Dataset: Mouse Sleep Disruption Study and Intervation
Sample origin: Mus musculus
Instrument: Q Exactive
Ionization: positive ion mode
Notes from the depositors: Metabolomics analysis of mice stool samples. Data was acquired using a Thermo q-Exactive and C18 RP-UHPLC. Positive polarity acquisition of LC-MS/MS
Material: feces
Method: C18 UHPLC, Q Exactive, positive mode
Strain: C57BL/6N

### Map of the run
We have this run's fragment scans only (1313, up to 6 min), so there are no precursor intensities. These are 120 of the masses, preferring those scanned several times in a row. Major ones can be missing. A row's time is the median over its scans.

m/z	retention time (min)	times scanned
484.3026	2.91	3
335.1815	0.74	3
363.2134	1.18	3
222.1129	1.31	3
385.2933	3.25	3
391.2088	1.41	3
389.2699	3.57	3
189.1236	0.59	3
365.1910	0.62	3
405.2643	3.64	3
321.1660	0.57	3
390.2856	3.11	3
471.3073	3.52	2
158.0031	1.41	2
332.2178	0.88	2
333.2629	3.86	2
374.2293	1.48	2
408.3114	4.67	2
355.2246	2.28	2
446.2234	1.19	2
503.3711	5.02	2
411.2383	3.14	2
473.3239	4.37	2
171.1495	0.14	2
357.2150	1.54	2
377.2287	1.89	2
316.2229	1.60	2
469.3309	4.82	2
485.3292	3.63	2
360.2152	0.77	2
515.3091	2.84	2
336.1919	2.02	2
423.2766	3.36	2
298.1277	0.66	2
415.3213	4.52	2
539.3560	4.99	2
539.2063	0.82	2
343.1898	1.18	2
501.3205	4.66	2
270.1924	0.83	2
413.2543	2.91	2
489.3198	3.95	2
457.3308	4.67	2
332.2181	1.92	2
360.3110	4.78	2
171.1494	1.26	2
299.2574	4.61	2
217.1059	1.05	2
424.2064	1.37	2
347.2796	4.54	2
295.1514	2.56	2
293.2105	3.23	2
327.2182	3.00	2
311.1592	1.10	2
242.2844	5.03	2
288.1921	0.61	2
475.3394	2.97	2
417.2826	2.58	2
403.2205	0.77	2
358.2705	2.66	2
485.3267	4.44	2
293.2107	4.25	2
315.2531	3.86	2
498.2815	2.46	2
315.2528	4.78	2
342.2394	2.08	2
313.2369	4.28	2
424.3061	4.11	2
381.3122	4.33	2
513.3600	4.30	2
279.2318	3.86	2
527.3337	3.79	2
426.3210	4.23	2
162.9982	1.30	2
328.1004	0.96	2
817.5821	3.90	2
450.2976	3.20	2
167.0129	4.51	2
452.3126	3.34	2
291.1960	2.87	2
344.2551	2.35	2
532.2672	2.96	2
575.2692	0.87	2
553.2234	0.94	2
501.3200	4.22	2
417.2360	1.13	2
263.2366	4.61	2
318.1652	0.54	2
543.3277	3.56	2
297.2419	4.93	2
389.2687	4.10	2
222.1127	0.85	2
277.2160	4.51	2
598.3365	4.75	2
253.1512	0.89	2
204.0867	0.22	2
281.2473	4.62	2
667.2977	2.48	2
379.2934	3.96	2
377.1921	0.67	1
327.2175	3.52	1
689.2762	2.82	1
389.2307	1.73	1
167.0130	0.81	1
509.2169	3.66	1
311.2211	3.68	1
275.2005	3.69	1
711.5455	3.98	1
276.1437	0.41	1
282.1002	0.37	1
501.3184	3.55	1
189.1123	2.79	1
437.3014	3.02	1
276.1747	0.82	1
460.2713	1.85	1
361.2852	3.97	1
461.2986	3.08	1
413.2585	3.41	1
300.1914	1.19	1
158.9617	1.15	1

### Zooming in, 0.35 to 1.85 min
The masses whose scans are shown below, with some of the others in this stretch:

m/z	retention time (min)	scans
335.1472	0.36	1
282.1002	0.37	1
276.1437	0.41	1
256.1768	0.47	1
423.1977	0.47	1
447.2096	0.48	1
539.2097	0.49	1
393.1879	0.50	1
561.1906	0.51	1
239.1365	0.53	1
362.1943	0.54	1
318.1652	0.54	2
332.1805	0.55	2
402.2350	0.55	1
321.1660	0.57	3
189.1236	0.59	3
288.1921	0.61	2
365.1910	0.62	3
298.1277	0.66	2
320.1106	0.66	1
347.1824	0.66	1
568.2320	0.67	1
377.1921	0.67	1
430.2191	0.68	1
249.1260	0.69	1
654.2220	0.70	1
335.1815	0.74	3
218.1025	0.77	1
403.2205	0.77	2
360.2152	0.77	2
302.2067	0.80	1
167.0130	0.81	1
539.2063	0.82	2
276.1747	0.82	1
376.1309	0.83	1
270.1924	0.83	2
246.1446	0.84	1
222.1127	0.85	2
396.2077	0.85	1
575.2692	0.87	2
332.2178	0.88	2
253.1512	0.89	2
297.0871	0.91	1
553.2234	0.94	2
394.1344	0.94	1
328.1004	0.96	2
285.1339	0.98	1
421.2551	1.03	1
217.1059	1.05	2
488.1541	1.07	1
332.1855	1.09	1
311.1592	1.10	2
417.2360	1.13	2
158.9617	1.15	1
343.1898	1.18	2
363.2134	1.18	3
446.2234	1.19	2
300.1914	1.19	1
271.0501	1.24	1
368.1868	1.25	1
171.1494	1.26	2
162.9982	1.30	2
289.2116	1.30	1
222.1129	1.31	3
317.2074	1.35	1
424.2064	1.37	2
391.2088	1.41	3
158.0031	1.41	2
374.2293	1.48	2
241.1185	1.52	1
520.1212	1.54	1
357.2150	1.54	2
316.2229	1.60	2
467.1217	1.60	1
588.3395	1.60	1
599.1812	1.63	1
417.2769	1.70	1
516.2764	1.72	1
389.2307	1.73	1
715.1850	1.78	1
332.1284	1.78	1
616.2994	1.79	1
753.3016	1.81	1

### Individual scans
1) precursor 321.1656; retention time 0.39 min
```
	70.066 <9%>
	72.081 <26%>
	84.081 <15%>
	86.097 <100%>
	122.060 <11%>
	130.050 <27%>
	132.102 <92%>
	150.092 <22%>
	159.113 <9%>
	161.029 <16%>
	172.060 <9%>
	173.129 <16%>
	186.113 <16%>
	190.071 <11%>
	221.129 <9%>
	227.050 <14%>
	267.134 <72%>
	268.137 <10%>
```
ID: Likely formula C13H24N2O7 ([M+H]+, ion C13H25N2O7+). This scan alone may not settle the call. Confidence 0.89.
Peaks: 70.066 C4H8N+; 72.081 C4H10N+; 84.081 C5H10N+; 86.097 C5H12N+; 122.060 C7H8NO+; 130.050 C5H8NO3+; 132.102 C6H14NO2+; 150.092 C9H12NO+; 159.113 C7H15N2O2+; 172.060 C7H10NO4+; 173.129 C8H17N2O2+; 186.113 C9H16NO3+; 190.071 C7H12NO5+; 221.129 C12H17N2O2+; 267.134 C13H19N2O4+

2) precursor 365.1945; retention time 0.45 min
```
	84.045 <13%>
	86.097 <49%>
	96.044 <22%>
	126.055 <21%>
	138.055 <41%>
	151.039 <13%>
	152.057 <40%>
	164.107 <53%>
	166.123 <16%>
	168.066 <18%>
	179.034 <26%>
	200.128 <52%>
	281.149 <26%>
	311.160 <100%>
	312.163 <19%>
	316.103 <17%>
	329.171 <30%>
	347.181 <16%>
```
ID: Likely formula C15H28N2O8 ([M+H]+, ion C15H29N2O8+). Confidence 0.73.
Peaks: 84.045 C4H6NO+; 86.097 C5H12N+; 96.044 C5H6NO+; 126.055 C6H8NO2+; 138.055 C7H8NO2+; 151.039 C8H7O3+; 164.107 C10H14NO+; 166.123 C10H16NO+; 168.066 C8H10NO3+; 179.034 C9H7O4+; 200.128 C10H18NO3+; 281.149 C14H21N2O4+; 311.160 C15H23N2O5+; 329.171 C15H25N2O6+; 347.181 C15H27N2O7+

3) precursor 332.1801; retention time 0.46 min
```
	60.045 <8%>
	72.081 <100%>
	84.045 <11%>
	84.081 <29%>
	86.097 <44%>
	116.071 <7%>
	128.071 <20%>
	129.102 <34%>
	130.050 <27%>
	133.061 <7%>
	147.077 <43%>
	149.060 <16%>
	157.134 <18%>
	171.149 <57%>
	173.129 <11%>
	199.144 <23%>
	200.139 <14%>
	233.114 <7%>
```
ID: Likely formula C14H25N3O6 ([M+H]+, ion C14H26N3O6+). Confidence 0.98.
Peaks: 60.045 C2H6NO+; 72.081 C4H10N+; 84.045 C4H6NO+; 84.081 C5H10N+; 86.097 C5H12N+; 116.071 C5H10NO2+; 128.071 C6H10NO2+; 129.102 C6H13N2O+; 130.050 C5H8NO3+; 133.061 C4H9N2O3+; 147.077 C5H11N2O3+; 149.060 C9H9O2+; 157.134 C8H17N2O+; 171.149 C9H19N2O+; 173.129 C8H17N2O2+; 199.144 C10H19N2O2+; 200.139 C9H18N3O2+; 233.114 C9H17N2O5+
Candidates for C14H25N3O6 [M+H]+, with the chance of each: 16% Val-Val-Asp, CC(C)C(N)C(=O)NC(C(=O)NC(CC(=O)O)C(=O)O)C(C)C; 84% other

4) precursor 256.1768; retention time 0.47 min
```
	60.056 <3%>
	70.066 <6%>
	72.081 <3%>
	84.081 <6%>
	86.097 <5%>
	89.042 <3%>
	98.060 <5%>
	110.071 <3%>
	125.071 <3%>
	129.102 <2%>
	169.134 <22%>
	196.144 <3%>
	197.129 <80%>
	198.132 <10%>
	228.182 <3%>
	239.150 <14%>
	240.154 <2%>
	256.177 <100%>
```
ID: Likely formula C11H21N5O2 ([M+H]+, ion C11H22N5O2+). Confidence 0.98. Class: Carboxylic acids and derivatives.
Peaks: 70.066 C4H8N+; 84.081 C5H10N+; 86.097 C5H12N+; 98.060 C5H8NO+; 169.134 C9H17N2O+; 197.129 C10H17N2O2+; 239.150 C11H19N4O2+; 256.177 C11H22N5O2+ precursor
Candidates for C11H21N5O2 [M+H]+, with the chance of each: 18% CC(C)C1NC(=O)C(CCCNC(=N)N)NC1=O (in silico); 82% other

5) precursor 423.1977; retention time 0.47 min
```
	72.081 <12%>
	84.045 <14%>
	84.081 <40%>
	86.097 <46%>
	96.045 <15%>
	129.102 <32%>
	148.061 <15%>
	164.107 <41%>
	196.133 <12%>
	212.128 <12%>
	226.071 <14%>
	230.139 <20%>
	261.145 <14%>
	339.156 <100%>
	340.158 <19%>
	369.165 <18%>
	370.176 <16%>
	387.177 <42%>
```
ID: Likely formula C17H30N2O10 ([M+H]+, ion C17H31N2O10+). Confidence 0.95. Class: Carboxylic acids and derivatives.
Peaks: 72.081 C4H10N+; 84.045 C4H6NO+; 84.081 C5H10N+; 86.097 C5H12N+; 96.045 C5H6NO+; 129.102 C6H13N2O+; 148.061 C5H10NO4+; 164.107 C10H14NO+; 196.133 C11H18NO2+; 212.128 C11H18NO3+; 226.071 C10H12NO5+; 230.139 C11H20NO4+; 261.145 C11H21N2O5+; 339.156 C16H23N2O6+; 369.165 C17H25N2O7+; 370.176 C17H26N2O7+•; 387.177 C17H27N2O8+
Candidates for C17H30N2O10 [M+H]+, with the chance of each: 14% N-Fructosyl isoleucylglutamate, CCC(C)C(NCC1(O)OCC(O)C(O)C1O)C(=O)NC(CCC(=O)O)C(=O)O; 10% CC(C)CC(NCC(=O)C(O)C(O)C(O)CO)C(=O)NC(CCC(=O)O)C(=O)O (in silico); 76% other

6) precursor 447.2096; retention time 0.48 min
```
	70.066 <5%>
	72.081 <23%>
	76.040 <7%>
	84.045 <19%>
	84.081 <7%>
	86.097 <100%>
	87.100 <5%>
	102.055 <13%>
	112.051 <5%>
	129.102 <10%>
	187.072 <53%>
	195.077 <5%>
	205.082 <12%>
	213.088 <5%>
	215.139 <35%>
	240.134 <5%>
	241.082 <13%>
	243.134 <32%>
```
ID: Likely formula C18H30N4O9 ([M+H]+, ion C18H31N4O9+). Confidence 0.99. Class: Polypeptides.
Peaks: 70.066 C4H8N+; 72.081 C4H10N+; 76.040 C2H6NO2+; 84.045 C4H6NO+; 84.081 C5H10N+; 86.097 C5H12N+; 102.055 C4H8NO2+; 112.051 C4H6N3O+; 129.102 C6H13N2O+; 187.072 C7H11N2O4+; 195.077 C9H11N2O3+; 205.082 C7H13N2O5+; 213.088 C9H13N2O4+; 215.139 C10H19N2O3+; 240.134 C11H18N3O3+; 241.082 C10H13N2O5+; 243.134 C11H19N2O4+
Candidates for C18H30N4O9 [M+H]+, with the chance of each: 11% CCC(C)C(N)C(=O)NC(CCC(=O)O)C(=O)NC(CCC(=O)O)C(=O)NCC(=O)O (in silico); 4% CC(C)CC(N)C(=O)NC(CCC(=O)O)C(=O)NC(CCC(=O)O)C(=O)NCC(=O)O (in silico); 85% other

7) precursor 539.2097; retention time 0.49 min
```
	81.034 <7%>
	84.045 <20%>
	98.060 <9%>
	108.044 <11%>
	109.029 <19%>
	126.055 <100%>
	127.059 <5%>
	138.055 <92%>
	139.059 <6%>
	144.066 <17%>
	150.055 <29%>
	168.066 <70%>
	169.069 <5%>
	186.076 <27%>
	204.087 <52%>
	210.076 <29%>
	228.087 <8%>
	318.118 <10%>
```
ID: Level 3: C21H34N2O14 | [M+H]+ | (NAG)(DAM)-None or isomer | CC(=O)NC1C(OC2C(COC(C)=O)OC(O)C(NC(C)=O)C2OC(C)C(=O)O)OC(CO)C(O)C1O. (Organooxygen compounds).
Peaks: 84.045 C4H6NO+; 108.044 C6H6NO+; 109.029 C6H5O2+; 126.055 C6H8NO2+; 138.055 C7H8NO2+; 144.066 C6H10NO3+; 150.055 C8H8NO2+; 168.066 C8H10NO3+; 186.076 C8H12NO4+; 204.087 C8H14NO5+; 210.076 C10H12NO4+

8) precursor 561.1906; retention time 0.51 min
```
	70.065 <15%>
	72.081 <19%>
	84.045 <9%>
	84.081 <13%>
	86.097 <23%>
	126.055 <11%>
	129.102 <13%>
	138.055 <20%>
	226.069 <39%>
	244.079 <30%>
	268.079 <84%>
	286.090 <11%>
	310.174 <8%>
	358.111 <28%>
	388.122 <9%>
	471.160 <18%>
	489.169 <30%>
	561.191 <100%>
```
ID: Elutes with scan 7, and the two masses fit one molecule, C21H34N2O14, as [M+H]+ there and [M+Na]+ here. Likely (NAG)(DAM)-None, CC(=O)NC1C(OC2C(COC(C)=O)OC(O)C(NC(C)=O)C2OC(C)C(=O)O)OC(CO)C(O)C1O or a close isomer (C21H34N2O14, [M+Na]+). Confidence 0.87. Class: Organooxygen compounds.
Peaks: 70.065 C4H8N+; 72.081 C4H10N+; 84.045 C4H6NO+; 84.081 C5H10N+; 86.097 C5H12N+; 126.055 C6H8NO2+; 129.102 C6H13N2O+; 138.055 C7H8NO2+; 226.069 C8H13NNaO5+; 244.079 C8H15NNaO6+; 268.079 C10H15NNaO6+; 286.090 C10H17NNaO7+; 358.111 C13H21NNaO9+; 561.191 C21H34N2NaO14+ precursor
Candidates for C21H34N2O14 [M+Na]+, with the chance of each: 46% (NAG)(DAM)-None, CC(=O)NC1C(OC2C(COC(C)=O)OC(O)C(NC(C)=O)C2OC(C)C(=O)O)OC(CO)C(O)C1O; 7% (DAG)(NAM)-None, CC(=O)NC1C(OC2C(CO)OC(O)C(NC(C)=O)C2OC(C)C(=O)O)OC(COC(C)=O)C(O)C1O; 47% other

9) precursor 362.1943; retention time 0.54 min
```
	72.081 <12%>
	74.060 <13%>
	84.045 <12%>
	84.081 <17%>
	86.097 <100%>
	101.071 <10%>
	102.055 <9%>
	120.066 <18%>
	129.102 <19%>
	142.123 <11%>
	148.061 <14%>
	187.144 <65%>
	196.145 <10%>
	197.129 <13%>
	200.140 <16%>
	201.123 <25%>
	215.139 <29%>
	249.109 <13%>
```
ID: Likely formula C15H27N3O7 ([M+H]+, ion C15H28N3O7+). Confidence 0.97. Class: Polypeptides.
Peaks: 72.081 C4H10N+; 74.060 C3H8NO+; 84.045 C4H6NO+; 84.081 C5H10N+; 86.097 C5H12N+; 101.071 C4H9N2O+; 102.055 C4H8NO2+; 120.066 C4H10NO3+; 129.102 C6H13N2O+; 142.123 C8H16NO+; 148.061 C5H10NO4+; 187.144 C9H19N2O2+; 196.145 C10H18N3O+; 197.129 C10H17N2O2+; 200.140 C9H18N3O2+; 201.123 C9H17N2O3+; 215.139 C10H19N2O3+; 249.109 C9H17N2O6+
Candidates for C15H27N3O7 [M+H]+, with the chance of each: 12% Leu-Thr-Glu, CC(C)CC(N)C(=O)NC(C(=O)NC(CCC(=O)O)C(=O)O)C(C)O; 9% Ile-Thr-Glu, CCC(C)C(N)C(=O)NC(C(=O)NC(CCC(=O)O)C(=O)O)C(C)O; 79% other

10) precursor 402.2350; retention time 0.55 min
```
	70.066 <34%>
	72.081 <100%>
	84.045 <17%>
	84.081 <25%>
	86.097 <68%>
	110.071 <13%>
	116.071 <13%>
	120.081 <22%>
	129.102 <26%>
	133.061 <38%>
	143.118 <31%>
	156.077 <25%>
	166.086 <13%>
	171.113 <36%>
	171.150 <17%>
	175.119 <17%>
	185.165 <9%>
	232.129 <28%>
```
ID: Likely formula C17H31N5O6 ([M+H]+, ion C17H32N5O6+). Confidence 0.95.
Peaks: 70.066 C4H8N+; 72.081 C4H10N+; 84.045 C4H6NO+; 84.081 C5H10N+; 86.097 C5H12N+; 110.071 C5H8N3+; 116.071 C5H10NO2+; 120.081 C8H10N+; 129.102 C6H13N2O+; 133.061 C4H9N2O3+; 143.118 C7H15N2O+; 156.077 C6H10N3O2+; 166.086 C9H12NO2+; 171.113 C8H15N2O2+; 171.150 C9H19N2O+; 175.119 C6H15N4O2+; 185.165 C10H21N2O+; 232.129 C9H18N3O4+

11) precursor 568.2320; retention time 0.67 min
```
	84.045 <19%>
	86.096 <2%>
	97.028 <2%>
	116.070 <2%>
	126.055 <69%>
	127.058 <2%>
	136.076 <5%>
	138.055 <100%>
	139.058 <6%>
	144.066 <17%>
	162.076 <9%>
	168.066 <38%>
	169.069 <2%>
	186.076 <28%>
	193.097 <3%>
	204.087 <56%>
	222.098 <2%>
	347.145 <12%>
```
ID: Likely formula C22H37N3O14 ([M+H]+, ion C22H38N3O14+). Confidence 0.99. Class: Organooxygen compounds.
Peaks: 84.045 C4H6NO+; 126.055 C6H8NO2+; 136.076 C8H10NO+; 138.055 C7H8NO2+; 144.066 C6H10NO3+; 162.076 C6H12NO4+; 168.066 C8H10NO3+; 186.076 C8H12NO4+; 204.087 C8H14NO5+; 347.145 C14H23N2O8+
Candidates for C22H37N3O14 [M+H]+, with the chance of each: 11% (NAG)(NAM)-A, CC(=O)NC1C(OC2C(CO)OC(O)C(NC(C)=O)C2OC(C)C(=O)NC(C)C(=O)O)OC(CO)C(O)C1O; 5% CC(=O)NC1C(O)OC(CO)C(OC2OC(CO)C(O)C(OC(C)C(=O)NC(C)C(=O)O)C2NC(C)=O)C1O (in silico); 84% other

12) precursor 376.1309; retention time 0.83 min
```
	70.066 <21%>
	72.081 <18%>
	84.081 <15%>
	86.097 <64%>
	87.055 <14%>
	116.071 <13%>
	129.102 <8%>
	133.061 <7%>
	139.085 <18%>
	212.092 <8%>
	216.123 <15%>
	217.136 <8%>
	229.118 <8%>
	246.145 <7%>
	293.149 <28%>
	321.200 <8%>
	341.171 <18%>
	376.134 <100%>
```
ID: Fragments with one fitting formula: 116.071 C5H10NO2+, 87.055 C3H7N2O+, 86.097 C5H12N+, 84.081 C5H10N+, 72.081 C4H10N+, 70.066 C4H8N+. Possible markers: 86.097 (leucine or isoleucine immonium), 84.081 (lysine or pipecolate immonium), 70.066 (proline immonium).

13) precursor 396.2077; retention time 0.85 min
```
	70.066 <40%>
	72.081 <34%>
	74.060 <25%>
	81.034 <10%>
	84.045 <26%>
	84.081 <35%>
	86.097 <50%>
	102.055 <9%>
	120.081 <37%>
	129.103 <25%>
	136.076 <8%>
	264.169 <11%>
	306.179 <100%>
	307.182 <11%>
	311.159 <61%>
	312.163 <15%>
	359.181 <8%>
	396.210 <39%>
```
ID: Fragments with one fitting formula: 120.081 C8H10N+, 102.055 C4H8NO2+, 86.097 C5H12N+, 84.081 C5H10N+, 84.045 C4H6NO+, 81.034 C5H5O+, 74.060 C3H8NO+, 72.081 C4H10N+, 70.066 C4H8N+. Possible markers: 120.081 (phenylalanine immonium), 86.097 (leucine or isoleucine immonium), 84.081 (lysine or pipecolate immonium).

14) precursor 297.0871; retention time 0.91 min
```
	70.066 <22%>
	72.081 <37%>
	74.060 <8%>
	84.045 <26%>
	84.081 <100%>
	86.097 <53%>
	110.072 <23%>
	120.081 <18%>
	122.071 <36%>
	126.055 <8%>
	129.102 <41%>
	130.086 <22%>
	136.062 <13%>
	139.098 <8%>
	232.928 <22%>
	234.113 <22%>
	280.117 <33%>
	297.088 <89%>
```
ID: Fragments with one fitting formula: 86.097 C5H12N+, 84.081 C5H10N+, 84.045 C4H6NO+, 74.060 C3H8NO+, 72.081 C4H10N+, 70.066 C4H8N+. Possible markers: 86.097 (leucine or isoleucine immonium), 84.081 (lysine or pipecolate immonium), 84.045 (glutamate or glutamine fragment).

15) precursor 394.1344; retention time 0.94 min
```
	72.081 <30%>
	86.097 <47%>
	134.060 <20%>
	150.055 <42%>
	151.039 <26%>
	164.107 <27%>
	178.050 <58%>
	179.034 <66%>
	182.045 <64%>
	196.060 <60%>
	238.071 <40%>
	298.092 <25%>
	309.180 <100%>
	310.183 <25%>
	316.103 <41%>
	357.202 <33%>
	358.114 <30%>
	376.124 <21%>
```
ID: Likely formula C15H23NO11 ([M+H]+, ion C15H24NO11+). Confidence 0.99.
Peaks: 72.081 C4H10N+; 86.097 C5H12N+; 134.060 C8H8NO+; 150.055 C8H8NO2+; 151.039 C8H7O3+; 164.107 C10H14NO+; 178.050 C9H8NO3+; 179.034 C9H7O4+; 182.045 C8H8NO4+; 196.060 C9H10NO4+; 298.092 C13H16NO7+; 316.103 C13H18NO8+; 358.114 C15H20NO9+; 376.124 C15H22NO10+
Candidates for C15H23NO11 [M+H]+, with the chance of each: 23% CC(=O)NC1C(O)CC(O)(C(=O)O)OC1C(OC(C)=O)C(O)COC(C)=O; 6% CC(=O)NC1C(O)CC(O)(C(=O)O)OC1C(O)C(COC(C)=O)OC(C)=O; 4% CC(=O)OCC(O)C(O)C1OC(O)(C(=O)O)C(C(C)=O)C(OC(C)=O)C1N; 4% CC(=O)NC(C(O)CC(=O)C(=O)O)C(O)C(O)C(COC(C)=O)OC(C)=O; 4% CC(=O)NC(C(O)CC(=O)C(=O)O)C(O)C(OC(C)=O)C(O)COC(C)=O; 59% other

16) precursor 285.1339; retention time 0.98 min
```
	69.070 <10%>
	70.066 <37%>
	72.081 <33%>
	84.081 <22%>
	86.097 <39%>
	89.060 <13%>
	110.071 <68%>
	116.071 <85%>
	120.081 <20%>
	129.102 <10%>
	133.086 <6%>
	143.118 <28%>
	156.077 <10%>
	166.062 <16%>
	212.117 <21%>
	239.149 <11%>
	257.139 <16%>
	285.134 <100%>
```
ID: Precursor loses CO to 257.139. Candidate ion formulas, none certain: C15H17N4O2+, score 0.81. Top candidate: [M+H]+ of C15H16N4O2. Under C15H17N4O2+: assigned product ions: 257.139 C14H17N4O+, 212.117 C13H14N3+, 166.062 C7H8N3O2+, 156.077 C6H10N3O2+, 120.081 C8H10N+, 116.071 C5H10NO2+, 110.071 C5H8N3+, 86.097 C5H12N+, 84.081 C5H10N+, 72.081 C4H10N+, 70.066 C4H8N+, 69.070 C5H9+.

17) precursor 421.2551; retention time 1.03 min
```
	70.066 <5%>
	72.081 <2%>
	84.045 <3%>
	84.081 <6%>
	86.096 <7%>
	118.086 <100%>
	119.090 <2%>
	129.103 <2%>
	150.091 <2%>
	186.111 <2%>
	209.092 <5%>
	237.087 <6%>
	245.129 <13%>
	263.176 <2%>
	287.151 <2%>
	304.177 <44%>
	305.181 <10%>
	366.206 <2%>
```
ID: Fragments with one fitting formula: 118.086 C5H12NO2+, 86.096 C5H12N+, 84.081 C5H10N+, 70.066 C4H8N+.

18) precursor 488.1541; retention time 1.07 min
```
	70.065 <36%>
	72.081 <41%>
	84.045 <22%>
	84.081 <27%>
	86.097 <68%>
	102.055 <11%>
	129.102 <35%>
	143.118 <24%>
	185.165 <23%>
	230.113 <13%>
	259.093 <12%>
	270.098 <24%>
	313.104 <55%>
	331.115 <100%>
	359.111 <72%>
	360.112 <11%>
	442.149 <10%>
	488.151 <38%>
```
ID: Ion formula probably C20H22N7O8+. Confidence 0.59.
Peaks: 70.065 C4H8N+; 72.081 C4H10N+; 84.045 C4H6NO+; 84.081 C5H10N+; 86.097 C5H12N+; 102.055 C4H8NO2+; 129.102 C6H13N2O+; 143.118 C7H15N2O+; 230.113 C9H16N3O4+; 359.111 C15H15N6O5+; 442.149 C19H20N7O6+; 488.151 C20H22N7O8+ precursor

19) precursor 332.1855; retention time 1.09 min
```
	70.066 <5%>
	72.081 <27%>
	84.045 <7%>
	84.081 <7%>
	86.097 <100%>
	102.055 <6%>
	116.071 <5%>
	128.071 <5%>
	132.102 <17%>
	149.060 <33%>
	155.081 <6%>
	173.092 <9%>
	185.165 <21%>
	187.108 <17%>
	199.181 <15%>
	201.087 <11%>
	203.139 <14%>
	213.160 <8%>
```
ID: Fragments with one fitting formula: 128.071 C6H10NO2+, 102.055 C4H8NO2+, 86.097 C5H12N+, 84.081 C5H10N+, 84.045 C4H6NO+, 72.081 C4H10N+, 70.066 C4H8N+. Possible markers: 86.097 (leucine or isoleucine immonium).

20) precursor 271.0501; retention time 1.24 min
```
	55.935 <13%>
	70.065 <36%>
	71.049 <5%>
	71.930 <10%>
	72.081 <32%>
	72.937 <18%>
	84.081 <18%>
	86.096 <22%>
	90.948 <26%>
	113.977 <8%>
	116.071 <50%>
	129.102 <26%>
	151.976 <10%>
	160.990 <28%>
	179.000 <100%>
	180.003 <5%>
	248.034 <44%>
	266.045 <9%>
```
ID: Likely iron adduct ion: FeC10H17NO4+. Confidence 0.55.

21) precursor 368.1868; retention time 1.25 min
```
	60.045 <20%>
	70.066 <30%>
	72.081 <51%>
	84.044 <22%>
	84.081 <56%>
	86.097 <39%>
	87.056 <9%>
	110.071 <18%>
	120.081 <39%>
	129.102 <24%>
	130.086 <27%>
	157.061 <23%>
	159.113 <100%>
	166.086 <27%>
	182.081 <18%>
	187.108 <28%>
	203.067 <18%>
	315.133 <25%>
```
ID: Fragments with one fitting formula: 120.081 C8H10N+, 110.071 C5H8N3+, 87.056 C3H7N2O+, 86.097 C5H12N+, 84.081 C5H10N+, 84.044 C4H6NO+, 72.081 C4H10N+, 70.066 C4H8N+, 60.045 C2H6NO+. Possible markers: 120.081 (phenylalanine immonium), 110.071 (histidine immonium), 86.097 (leucine or isoleucine immonium).

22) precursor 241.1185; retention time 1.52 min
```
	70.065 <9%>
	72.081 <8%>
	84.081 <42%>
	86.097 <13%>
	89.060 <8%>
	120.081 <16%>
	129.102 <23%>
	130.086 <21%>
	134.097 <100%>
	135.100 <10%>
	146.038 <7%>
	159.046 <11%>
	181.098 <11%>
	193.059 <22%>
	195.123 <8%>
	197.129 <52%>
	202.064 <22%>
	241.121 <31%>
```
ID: Likely formula C11H16N2O4 ([M+H]+, ion C11H17N2O4+). Confidence 0.84. Class: Carboxylic acids and derivatives. This scan alone may not settle the call.
Peaks: 70.065 C4H8N+; 72.081 C4H10N+; 84.081 C5H10N+; 86.097 C5H12N+; 89.060 C4H9O2+; 120.081 C8H10N+; 129.102 C6H13N2O+; 130.086 C6H12NO2+; 134.097 C9H12N+; 181.098 C9H13N2O2+; 197.129 C10H17N2O2+; 241.121 C11H17N2O4+ precursor
Candidates for C11H16N2O4 [M+H]+, with the chance of each: 11% NC(CCCCn1cccc1C(=O)O)C(=O)O (in silico); 89% other

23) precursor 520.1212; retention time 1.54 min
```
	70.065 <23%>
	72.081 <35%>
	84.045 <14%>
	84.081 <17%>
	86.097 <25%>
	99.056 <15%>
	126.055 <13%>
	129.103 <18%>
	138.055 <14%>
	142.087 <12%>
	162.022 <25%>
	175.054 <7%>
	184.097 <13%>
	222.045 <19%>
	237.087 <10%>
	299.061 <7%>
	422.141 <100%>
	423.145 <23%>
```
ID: Fragments with one fitting formula: 142.087 C7H12NO2+, 99.056 C4H7N2O+, 86.097 C5H12N+, 84.081 C5H10N+, 84.045 C4H6NO+, 72.081 C4H10N+, 70.065 C4H8N+. Possible markers: 86.097 (leucine or isoleucine immonium), 84.081 (lysine or pipecolate immonium), 70.065 (proline immonium).

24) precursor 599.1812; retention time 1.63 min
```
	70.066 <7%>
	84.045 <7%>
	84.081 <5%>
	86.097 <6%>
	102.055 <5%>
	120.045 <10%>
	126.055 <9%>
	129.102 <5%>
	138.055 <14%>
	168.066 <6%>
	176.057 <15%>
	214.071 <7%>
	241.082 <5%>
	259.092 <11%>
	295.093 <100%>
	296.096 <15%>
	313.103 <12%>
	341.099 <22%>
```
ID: Fragments with one fitting formula: 102.055 C4H8NO2+, 86.097 C5H12N+, 84.081 C5H10N+, 84.045 C4H6NO+, 70.066 C4H8N+.

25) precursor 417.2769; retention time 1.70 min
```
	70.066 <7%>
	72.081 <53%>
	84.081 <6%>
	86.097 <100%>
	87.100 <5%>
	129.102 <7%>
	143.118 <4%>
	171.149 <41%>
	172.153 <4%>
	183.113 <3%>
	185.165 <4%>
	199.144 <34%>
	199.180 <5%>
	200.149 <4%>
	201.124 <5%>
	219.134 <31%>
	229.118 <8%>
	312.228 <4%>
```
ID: Fragments with one fitting formula: 86.097 C5H12N+, 84.081 C5H10N+, 72.081 C4H10N+, 70.066 C4H8N+. Possible markers: 86.097 (leucine or isoleucine immonium). Candidate ion formulas, none certain: C21H41N2O4S+, score 0.12.

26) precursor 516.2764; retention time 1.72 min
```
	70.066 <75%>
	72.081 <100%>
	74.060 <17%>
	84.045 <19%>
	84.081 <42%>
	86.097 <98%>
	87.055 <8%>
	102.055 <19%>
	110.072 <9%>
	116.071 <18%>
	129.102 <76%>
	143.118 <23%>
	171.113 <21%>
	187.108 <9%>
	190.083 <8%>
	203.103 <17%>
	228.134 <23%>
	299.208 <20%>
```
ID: Fragments with one fitting formula: 116.071 C5H10NO2+, 102.055 C4H8NO2+, 87.055 C3H7N2O+, 86.097 C5H12N+, 84.081 C5H10N+, 84.045 C4H6NO+, 74.060 C3H8NO+, 72.081 C4H10N+, 70.066 C4H8N+. Possible markers: 86.097 (leucine or isoleucine immonium), 84.081 (lysine or pipecolate immonium), 84.045 (glutamate or glutamine fragment).

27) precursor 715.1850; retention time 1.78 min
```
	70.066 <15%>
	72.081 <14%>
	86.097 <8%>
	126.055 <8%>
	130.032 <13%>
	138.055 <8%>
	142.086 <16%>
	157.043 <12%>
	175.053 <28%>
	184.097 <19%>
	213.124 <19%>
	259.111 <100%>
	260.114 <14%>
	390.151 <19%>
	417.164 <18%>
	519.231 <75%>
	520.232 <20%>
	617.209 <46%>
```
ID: Likely formula C22H44N4O14P2S2 ([M+H]+, ion C22H45N4O14P2S2+). Confidence 0.83. Class: Carboxylic acids and derivatives.
Peaks: 70.066 C4H8N+; 72.081 C4H10N+; 86.097 C5H12N+; 126.055 C6H8NO2+; 130.032 C5H8NOS+; 138.055 C7H8NO2+; 142.086 C7H12NO2+; 157.043 C6H9N2OS+; 184.097 C9H14NO3+; 213.124 C10H17N2O3+; 617.209 C22H42N4O10PS2+
Candidates for C22H44N4O14P2S2 [M+H]+, with the chance of each: 49% Pantethine 4',4''-diphosphate, CC(C)(COP(=O)(O)O)C(O)C(=O)NCCC(=O)NCCSSCCNC(=O)CCNC(=O)C(O)C(C)(C)COP(=O)(O)O; 51% other

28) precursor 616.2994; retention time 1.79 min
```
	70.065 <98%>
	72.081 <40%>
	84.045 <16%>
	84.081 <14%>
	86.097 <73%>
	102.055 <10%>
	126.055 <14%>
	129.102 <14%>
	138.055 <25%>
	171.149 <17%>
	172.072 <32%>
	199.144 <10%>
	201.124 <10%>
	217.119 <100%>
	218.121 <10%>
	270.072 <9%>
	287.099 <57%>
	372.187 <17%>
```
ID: Fragments with one fitting formula: 102.055 C4H8NO2+, 86.097 C5H12N+, 84.081 C5H10N+, 84.045 C4H6NO+, 72.081 C4H10N+, 70.065 C4H8N+. Possible markers: 86.097 (leucine or isoleucine immonium), 84.045 (glutamate or glutamine fragment), 70.065 (proline immonium).

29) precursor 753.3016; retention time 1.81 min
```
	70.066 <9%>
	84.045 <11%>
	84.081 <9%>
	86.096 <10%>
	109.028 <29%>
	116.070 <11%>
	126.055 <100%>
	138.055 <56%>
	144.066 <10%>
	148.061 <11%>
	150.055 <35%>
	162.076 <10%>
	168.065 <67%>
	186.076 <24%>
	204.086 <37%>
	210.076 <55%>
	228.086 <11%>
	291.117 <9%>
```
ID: Ion formula probably C30H49N4O18+. Confidence 0.59.
Peaks: 70.066 C4H8N+; 84.045 C4H6NO+; 84.081 C5H10N+; 86.096 C5H12N+; 109.028 C6H5O2+; 116.070 C5H10NO2+; 126.055 C6H8NO2+; 138.055 C7H8NO2+; 144.066 C6H10NO3+; 148.061 C5H10NO4+; 150.055 C8H8NO2+; 162.076 C6H12NO4+; 168.065 C8H10NO3+; 186.076 C8H12NO4+; 204.086 C8H14NO5+; 210.076 C10H12NO4+; 228.086 C10H14NO5+

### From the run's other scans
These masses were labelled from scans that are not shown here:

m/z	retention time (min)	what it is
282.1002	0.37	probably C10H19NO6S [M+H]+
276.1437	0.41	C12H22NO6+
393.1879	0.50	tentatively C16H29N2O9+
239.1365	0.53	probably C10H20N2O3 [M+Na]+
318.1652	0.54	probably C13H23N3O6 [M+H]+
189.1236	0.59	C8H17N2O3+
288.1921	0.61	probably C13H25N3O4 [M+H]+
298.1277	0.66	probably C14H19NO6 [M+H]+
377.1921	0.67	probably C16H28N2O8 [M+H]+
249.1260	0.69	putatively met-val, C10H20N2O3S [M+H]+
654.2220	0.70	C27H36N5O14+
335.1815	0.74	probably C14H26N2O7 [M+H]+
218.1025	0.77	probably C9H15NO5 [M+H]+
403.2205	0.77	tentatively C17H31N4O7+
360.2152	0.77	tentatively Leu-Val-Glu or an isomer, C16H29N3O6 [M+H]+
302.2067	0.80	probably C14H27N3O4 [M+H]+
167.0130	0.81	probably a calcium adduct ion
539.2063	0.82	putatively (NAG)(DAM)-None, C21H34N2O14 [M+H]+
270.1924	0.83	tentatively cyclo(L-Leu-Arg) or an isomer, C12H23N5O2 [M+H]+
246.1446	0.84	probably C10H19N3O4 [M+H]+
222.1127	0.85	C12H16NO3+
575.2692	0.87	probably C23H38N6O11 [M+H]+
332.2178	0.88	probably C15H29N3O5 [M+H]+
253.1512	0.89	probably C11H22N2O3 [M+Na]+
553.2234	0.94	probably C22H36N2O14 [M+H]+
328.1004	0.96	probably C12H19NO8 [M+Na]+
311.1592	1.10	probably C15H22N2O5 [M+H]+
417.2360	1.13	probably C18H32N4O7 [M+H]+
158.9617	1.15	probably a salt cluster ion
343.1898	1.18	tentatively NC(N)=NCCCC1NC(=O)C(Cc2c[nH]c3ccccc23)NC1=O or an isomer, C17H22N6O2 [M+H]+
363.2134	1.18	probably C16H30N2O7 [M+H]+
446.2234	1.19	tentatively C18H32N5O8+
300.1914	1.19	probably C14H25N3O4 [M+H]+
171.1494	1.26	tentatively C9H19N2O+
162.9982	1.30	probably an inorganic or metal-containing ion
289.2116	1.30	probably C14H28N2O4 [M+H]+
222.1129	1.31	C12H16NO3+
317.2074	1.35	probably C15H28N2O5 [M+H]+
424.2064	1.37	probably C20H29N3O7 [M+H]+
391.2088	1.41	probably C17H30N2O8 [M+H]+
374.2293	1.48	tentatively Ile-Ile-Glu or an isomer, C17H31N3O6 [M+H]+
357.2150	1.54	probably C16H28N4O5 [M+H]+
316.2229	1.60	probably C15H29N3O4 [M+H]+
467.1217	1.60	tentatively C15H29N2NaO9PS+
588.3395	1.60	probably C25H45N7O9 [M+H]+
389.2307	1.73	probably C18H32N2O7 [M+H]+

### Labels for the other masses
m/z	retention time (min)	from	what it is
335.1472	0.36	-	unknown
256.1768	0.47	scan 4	probably C11H21N5O2 [M+H]+
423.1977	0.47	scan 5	probably C17H30N2O10 [M+H]+
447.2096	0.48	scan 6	probably C18H30N4O9 [M+H]+
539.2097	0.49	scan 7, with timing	probably [M+H]+ of the molecule that gives 561.1906 (likely (NAG)(DAM)-None or an isomer)
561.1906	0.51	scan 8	likely (NAG)(DAM)-None or an isomer, C21H34N2O14 [M+Na]+
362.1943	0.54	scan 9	probably C15H27N3O7 [M+H]+
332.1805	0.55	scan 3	probably C14H25N3O6 [M+H]+
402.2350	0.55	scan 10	probably C17H31N5O6 [M+H]+
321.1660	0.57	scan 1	probably C13H24N2O7 [M+H]+
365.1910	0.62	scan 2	probably C15H28N2O8 [M+H]+
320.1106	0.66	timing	probably [M+Na]+ of the molecule that gives 298.1277 (C14H19NO6)
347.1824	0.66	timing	probably [M+H-H2O]+ of the molecule that gives 365.1910 (C15H28N2O8)
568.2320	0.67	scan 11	probably C22H37N3O14 [M+H]+
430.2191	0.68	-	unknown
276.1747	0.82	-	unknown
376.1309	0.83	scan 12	unknown
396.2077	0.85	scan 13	unknown
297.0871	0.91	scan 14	unknown
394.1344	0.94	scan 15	probably C15H23NO11 [M+H]+
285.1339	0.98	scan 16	unknown
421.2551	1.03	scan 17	unknown
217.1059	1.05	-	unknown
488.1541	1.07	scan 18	tentatively C20H22N7O8+
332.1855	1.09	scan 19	unknown
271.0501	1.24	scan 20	probably an iron adduct ion
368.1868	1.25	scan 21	unknown
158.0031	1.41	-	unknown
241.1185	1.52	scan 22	probably C11H16N2O4 [M+H]+
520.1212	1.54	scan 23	unknown
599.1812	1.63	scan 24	unknown
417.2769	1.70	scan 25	unknown
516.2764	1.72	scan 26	unknown
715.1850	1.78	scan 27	probably C22H44N4O14P2S2 [M+H]+
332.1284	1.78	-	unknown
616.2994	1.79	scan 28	unknown
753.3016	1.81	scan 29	tentatively C30H49N4O18+

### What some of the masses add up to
- At 0.51 min, 2 masses probably come from one molecule, likely (NAG)(DAM)-None or an isomer (C21H34N2O14): 561.1906 [M+Na]+ and 539.2097 [M+H]+.
- At 0.62 min, 2 masses probably come from one molecule, C15H28N2O8: 365.1910 [M+H]+ and 347.1824 [M+H-H2O]+.
- At 0.66 min, 2 masses probably come from one molecule, C14H19NO6: 298.1277 [M+H]+ and 320.1106 [M+Na]+.